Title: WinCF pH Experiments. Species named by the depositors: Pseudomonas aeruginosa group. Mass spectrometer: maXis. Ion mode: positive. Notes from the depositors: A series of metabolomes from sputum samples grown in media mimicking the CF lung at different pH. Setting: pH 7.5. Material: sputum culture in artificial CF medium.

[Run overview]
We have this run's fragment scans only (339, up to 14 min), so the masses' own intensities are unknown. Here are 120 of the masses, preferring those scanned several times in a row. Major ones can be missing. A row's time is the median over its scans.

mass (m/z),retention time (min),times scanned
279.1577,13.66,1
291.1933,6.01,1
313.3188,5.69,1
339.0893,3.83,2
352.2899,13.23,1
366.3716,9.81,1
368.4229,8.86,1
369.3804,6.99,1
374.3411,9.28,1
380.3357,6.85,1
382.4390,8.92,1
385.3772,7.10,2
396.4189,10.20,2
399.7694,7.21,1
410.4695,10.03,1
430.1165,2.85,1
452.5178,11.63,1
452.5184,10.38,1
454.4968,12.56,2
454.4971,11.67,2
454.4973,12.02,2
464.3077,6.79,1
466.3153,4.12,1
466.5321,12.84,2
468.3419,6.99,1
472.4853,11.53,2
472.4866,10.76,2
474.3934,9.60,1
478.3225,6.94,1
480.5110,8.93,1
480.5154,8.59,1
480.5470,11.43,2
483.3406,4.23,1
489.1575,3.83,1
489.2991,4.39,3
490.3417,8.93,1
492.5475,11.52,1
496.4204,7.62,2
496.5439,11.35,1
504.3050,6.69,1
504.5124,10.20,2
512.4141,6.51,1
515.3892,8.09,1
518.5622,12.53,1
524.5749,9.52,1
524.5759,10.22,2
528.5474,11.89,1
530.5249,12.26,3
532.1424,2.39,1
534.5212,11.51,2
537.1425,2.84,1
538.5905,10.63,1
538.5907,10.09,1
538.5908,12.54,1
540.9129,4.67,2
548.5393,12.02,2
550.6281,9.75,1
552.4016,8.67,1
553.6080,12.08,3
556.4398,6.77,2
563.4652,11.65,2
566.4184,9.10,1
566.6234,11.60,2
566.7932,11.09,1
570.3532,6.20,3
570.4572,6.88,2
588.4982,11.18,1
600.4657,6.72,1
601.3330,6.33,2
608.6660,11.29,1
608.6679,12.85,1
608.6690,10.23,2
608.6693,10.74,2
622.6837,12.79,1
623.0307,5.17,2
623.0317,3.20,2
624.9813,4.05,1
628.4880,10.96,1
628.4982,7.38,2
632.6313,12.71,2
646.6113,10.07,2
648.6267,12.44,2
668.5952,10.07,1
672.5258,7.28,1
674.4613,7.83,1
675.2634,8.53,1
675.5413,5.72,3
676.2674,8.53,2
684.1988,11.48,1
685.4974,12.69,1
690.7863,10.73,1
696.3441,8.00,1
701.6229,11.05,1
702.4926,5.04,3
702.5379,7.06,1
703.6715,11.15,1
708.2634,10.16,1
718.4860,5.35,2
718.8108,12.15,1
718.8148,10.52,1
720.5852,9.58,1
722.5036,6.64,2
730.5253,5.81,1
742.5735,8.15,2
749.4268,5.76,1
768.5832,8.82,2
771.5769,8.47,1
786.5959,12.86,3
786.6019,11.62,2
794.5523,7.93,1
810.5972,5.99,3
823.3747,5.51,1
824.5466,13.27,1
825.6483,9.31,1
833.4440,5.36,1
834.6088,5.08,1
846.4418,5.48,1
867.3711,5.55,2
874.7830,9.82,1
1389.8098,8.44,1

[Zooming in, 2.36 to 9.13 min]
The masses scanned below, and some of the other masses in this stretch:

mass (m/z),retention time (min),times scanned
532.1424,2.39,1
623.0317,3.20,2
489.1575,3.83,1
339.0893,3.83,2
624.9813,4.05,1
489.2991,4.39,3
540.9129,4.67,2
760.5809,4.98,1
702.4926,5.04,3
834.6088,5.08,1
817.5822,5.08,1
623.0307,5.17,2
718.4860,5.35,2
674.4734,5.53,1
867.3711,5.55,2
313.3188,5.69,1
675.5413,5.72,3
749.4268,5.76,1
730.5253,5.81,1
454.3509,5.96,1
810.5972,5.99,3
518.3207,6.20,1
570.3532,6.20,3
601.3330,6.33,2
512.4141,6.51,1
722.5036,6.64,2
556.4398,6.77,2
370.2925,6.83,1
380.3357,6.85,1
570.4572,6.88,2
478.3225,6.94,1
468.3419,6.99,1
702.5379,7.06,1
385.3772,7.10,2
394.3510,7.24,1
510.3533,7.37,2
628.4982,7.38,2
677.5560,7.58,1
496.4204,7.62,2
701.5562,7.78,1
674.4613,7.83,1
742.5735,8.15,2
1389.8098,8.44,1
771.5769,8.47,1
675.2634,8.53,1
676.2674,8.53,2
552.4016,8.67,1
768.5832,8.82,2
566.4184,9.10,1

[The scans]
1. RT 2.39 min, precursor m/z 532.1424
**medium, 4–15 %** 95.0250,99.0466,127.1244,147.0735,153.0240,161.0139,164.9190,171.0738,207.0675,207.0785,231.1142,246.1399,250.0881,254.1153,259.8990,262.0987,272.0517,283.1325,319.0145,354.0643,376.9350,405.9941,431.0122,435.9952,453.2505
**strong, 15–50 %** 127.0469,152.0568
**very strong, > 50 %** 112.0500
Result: C19H27N5O11P+; most likely C19H26N5O11P as [M+H]+. No structure assigned. Estimated probability 0.74.
Peaks:
231.1142 C11H20O3P+
171.0738 C5H9N5O2+•
152.0568 C5H6N5O+
112.0500 C4H6N3O+
Ranked candidates for C19H26N5O11P [M+H]+:
Cc1cn(C2CC(OP(=O)(O)OCC3OC(n4ccc(N)nc4=O)CC3O)C(CO)O2)c(=O)[nH]c1=O 38%
Cc1cn(C2CC(O)C(COP(=O)(O)OC3CC(n4ccc(N)nc4=O)OC3CO)O2)c(=O)[nH]c1=O 16%
Cc1cn(C2CC(OP(=O)(O)OC3CC(n4ccc(N)nc4=O)OC3CO)C(CO)O2)c(=O)[nH]c1=O 5%
Cc1c2n(c(=O)[nH]c1=O)COC(CO)(COP(=O)(O)OC1CC(n3ccc(N)nc3=O)OC1CO)C2 4%
none of these 37%

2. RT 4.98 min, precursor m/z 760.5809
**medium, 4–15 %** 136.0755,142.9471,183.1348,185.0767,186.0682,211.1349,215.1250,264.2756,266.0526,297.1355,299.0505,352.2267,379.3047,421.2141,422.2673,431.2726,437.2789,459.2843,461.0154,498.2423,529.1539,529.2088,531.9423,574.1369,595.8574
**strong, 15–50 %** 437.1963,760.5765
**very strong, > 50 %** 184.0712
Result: Tentative composition C42H83NO8P+.

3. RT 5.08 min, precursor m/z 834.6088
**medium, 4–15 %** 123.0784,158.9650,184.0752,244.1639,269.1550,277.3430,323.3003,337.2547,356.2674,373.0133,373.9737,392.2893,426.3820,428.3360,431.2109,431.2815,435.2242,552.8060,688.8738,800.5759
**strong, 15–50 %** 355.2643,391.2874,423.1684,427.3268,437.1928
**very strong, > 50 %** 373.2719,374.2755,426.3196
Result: Tentative composition C48H84NO10+. Estimated probability 0.88.
Peaks:
437.1928 C26H29O6+
428.3360 C24H46NO5+
426.3196 C24H44NO5+
391.2874 C27H37NO+•
373.2719 C24H37O3+
355.2643 C24H35O2+
269.1550 C18H21O2+
184.0752 C12H10NO+

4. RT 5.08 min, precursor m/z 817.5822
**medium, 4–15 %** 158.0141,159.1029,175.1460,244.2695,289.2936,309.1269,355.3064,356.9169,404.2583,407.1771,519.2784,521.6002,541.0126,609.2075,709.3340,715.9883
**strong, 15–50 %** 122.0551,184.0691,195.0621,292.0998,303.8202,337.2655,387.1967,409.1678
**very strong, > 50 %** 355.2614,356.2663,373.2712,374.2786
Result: Ion formula C48H81O10+; adduct and structure open.

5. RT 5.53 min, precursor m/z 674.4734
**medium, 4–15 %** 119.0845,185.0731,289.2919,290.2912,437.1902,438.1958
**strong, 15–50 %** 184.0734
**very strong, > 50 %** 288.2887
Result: Probably PC 28:2, C36H68NO8P, as [M+H]+. This scan alone may not settle the call. Estimated probability 0.70.
Peaks:
288.2887 C17H38NO2+
184.0734 C5H15NO4P+
119.0845 C9H11+

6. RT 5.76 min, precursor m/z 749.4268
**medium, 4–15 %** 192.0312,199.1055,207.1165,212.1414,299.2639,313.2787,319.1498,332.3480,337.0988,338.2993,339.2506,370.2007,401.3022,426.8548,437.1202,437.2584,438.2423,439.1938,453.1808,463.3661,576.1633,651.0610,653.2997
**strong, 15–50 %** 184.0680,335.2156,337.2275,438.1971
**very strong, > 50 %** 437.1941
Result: C43H54FN8O3+ fits the precursor's mass; [M+H]+ of C43H53FN8O3. Structure not assigned.
Peaks:
437.1941 C27H25N4O2+
437.1202 C23H15N7O3+•
335.2156 C24H28F+
212.1414 C7H19FN3O3+
184.0680 C13H9F+•

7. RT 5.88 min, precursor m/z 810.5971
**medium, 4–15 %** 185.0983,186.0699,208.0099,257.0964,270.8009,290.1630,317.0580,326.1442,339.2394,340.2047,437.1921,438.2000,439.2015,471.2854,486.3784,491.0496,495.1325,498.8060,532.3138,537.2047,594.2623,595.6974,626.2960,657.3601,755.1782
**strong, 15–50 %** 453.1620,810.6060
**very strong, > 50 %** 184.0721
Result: Level 3: PC 38:4 | C46H84NO8P | [M+H]+.
Peaks:
810.6060 C46H85NO8P+ precursor
532.3138 C27H49O8P+•
471.2854 C25H44O6P+
439.2015 C26H32O4P+
257.0964 C19H13O+
184.0721 C5H15NO4P+

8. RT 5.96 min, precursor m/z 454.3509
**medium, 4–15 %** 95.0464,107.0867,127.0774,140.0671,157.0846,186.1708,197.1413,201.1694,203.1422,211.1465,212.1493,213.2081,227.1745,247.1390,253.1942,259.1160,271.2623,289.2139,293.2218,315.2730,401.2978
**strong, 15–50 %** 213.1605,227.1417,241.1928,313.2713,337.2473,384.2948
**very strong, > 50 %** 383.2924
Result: Tentative composition C26H48NO5+. This scan alone may not settle the call.

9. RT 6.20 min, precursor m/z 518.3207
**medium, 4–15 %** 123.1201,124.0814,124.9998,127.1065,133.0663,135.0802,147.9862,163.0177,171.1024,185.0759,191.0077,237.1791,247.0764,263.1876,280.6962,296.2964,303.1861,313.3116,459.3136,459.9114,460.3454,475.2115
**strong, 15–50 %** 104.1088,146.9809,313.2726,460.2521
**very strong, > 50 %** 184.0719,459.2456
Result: Ion formula C24H50NNaO7P+; adduct and structure open. Estimated probability 0.97.
Peaks:
459.2456 C21H41NaO7P+ (C3H9N lost)
313.3116 C20H41O2+
313.2726 C19H37O3+
296.2964 C19H38NO+
191.0077 C4H9NaO5P+
171.1024 C9H15O3+
146.9809 C2H5NaO4P+
135.0802 C9H11O+

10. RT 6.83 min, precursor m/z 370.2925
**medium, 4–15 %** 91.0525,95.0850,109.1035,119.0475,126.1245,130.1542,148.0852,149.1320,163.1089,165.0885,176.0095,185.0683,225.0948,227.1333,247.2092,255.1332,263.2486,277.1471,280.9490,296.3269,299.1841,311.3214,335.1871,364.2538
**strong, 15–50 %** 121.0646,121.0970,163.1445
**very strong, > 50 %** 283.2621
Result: Fragments with one fitting formula: 149.1320 C11H17+, 95.0850 C7H11+.

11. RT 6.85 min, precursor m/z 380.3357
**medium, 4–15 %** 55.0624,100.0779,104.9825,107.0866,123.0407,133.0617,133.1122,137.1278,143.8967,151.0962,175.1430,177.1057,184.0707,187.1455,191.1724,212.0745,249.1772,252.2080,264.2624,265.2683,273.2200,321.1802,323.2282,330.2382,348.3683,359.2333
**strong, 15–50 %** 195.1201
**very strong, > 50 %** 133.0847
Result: Tentative composition C20H46NO5+. Some main peaks are unassigned, so the spectrum may be mixed.

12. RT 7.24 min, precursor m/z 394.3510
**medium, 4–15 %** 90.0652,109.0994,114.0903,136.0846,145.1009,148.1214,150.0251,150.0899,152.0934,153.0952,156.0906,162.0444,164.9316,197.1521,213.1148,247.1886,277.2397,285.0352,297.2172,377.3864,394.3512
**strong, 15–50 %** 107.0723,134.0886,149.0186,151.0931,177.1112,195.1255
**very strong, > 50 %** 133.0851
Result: Fragments with one fitting formula: 145.1009 C11H13+.

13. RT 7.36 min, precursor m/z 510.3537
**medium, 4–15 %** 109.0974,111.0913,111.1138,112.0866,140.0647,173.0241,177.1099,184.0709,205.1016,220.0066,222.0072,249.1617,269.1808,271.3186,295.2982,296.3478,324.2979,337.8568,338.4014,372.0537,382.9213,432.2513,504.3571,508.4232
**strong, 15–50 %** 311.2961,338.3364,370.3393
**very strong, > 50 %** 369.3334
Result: Tentative composition C25H53NO7P+. Estimated probability 0.76.
Peaks:
369.3334 C23H45O3+ (C2H8NO4P lost)
311.2961 C20H39O2+ (C5H14NO5P lost)
295.2982 C20H39O+
249.1617 C12H26O3P+
205.1016 C16H13+

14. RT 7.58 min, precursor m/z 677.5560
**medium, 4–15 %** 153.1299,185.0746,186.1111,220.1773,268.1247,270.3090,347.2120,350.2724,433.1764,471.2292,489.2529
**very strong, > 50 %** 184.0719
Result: SM 32:0;O2, C37H77N2O6P, [M+H]+; sphingomyelin by its class-specific fragments.
Peaks:
186.1111 C9H16NO3+
184.0719 C5H15NO4P+

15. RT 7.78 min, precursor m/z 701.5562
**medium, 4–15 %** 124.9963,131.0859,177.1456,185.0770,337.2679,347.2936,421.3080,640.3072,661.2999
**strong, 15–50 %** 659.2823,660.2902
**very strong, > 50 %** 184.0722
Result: Fragments are those of a sphingomyelin. Mass fits SM 34:2;O2, C39H77N2O6P, as [M+H]+. Only the total of carbons and double bonds is known.
Peaks:
421.3080 C22H46O5P+
347.2936 C23H39O2+
184.0722 C5H15NO4P+
131.0859 C10H11+

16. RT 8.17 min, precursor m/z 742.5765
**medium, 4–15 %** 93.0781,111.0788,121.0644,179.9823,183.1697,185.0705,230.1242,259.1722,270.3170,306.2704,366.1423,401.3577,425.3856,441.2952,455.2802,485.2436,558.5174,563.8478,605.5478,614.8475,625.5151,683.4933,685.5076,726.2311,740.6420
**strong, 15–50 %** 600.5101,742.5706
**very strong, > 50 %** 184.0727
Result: Lipid: PC O-34:3 (C42H80NO7P, [M+H]+).
Peaks:
742.5706 C42H81NO7P+ precursor
605.5478 C39H73O4+ (C3H8NO3P lost)
600.5101 C35H71NO4P+ (C7H10O3 lost)
441.2952 C21H46O7P+
270.3170 C18H40N+
184.0727 C5H15NO4P+
121.0644 C8H9O+

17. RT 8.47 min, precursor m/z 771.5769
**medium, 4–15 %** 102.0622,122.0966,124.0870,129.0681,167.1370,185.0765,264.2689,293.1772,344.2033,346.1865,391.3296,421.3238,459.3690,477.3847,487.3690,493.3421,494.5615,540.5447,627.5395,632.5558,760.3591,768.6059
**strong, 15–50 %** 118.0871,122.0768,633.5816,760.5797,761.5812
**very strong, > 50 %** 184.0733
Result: Fragments with one fitting formula: 122.0966 C8H12N+, 118.0871 C5H12NO2+.

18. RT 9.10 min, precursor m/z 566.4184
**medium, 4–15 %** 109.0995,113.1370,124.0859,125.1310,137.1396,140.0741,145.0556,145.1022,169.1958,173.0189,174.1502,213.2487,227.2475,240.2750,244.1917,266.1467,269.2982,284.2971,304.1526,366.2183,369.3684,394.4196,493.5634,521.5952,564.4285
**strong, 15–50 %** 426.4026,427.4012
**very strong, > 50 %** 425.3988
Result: LPE 24:0, C29H60NO7P, [M+H]+; lysophosphatidylethanolamine by its class-specific fragments. The spectrum gives chain length, not branching or attachment site.
Peaks:
425.3988 C27H53O3+ (C2H8NO4P lost)
244.1917 C13H26NO3+
169.1958 C12H25+

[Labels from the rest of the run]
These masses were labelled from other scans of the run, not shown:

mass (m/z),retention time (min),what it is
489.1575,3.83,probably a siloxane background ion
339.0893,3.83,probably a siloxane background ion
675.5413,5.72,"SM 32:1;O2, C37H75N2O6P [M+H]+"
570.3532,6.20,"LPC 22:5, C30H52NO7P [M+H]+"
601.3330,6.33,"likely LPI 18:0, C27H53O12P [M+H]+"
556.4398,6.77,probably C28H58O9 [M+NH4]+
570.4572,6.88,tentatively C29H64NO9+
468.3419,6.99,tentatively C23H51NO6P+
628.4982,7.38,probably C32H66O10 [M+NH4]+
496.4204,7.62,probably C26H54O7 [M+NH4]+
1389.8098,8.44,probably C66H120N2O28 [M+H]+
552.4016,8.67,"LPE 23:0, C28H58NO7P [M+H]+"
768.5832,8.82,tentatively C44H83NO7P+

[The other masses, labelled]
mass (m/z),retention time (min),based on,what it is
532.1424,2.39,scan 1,probably C19H26N5O11P [M+H]+
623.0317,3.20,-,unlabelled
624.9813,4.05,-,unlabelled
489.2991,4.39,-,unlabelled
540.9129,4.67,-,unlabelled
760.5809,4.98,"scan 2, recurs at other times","tentatively C42H83NO8P+ (perhaps background, or a peak's tail)"
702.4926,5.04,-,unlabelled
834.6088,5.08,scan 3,tentatively C48H84NO10+
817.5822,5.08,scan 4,probably C48H81O10+
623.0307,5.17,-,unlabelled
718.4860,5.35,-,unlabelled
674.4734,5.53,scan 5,"likely PC 28:2, C36H68NO8P [M+H]+"
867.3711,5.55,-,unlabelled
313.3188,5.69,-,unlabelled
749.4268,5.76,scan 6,probably C43H53FN8O3 [M+H]+
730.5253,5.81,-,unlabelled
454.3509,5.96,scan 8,tentatively C26H48NO5+
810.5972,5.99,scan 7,"PC 38:4, C46H84NO8P [M+H]+"
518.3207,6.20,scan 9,C24H50NNaO7P+
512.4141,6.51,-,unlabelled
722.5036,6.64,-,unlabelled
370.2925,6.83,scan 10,unlabelled
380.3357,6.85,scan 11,tentatively C20H46NO5+ (the spectrum may be mixed)
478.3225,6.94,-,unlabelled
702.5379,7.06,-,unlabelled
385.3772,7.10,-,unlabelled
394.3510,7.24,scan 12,unlabelled
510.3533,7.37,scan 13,tentatively C25H53NO7P+
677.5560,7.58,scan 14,"SM 32:0;O2, C37H77N2O6P [M+H]+"
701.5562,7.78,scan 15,"SM 34:2;O2, C39H77N2O6P [M+H]+"
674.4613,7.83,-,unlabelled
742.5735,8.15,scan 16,"PC O-34:3, C42H80NO7P [M+H]+"
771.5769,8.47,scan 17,unlabelled
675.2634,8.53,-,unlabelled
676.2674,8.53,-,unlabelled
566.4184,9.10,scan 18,"LPE 24:0, C29H60NO7P [M+H]+"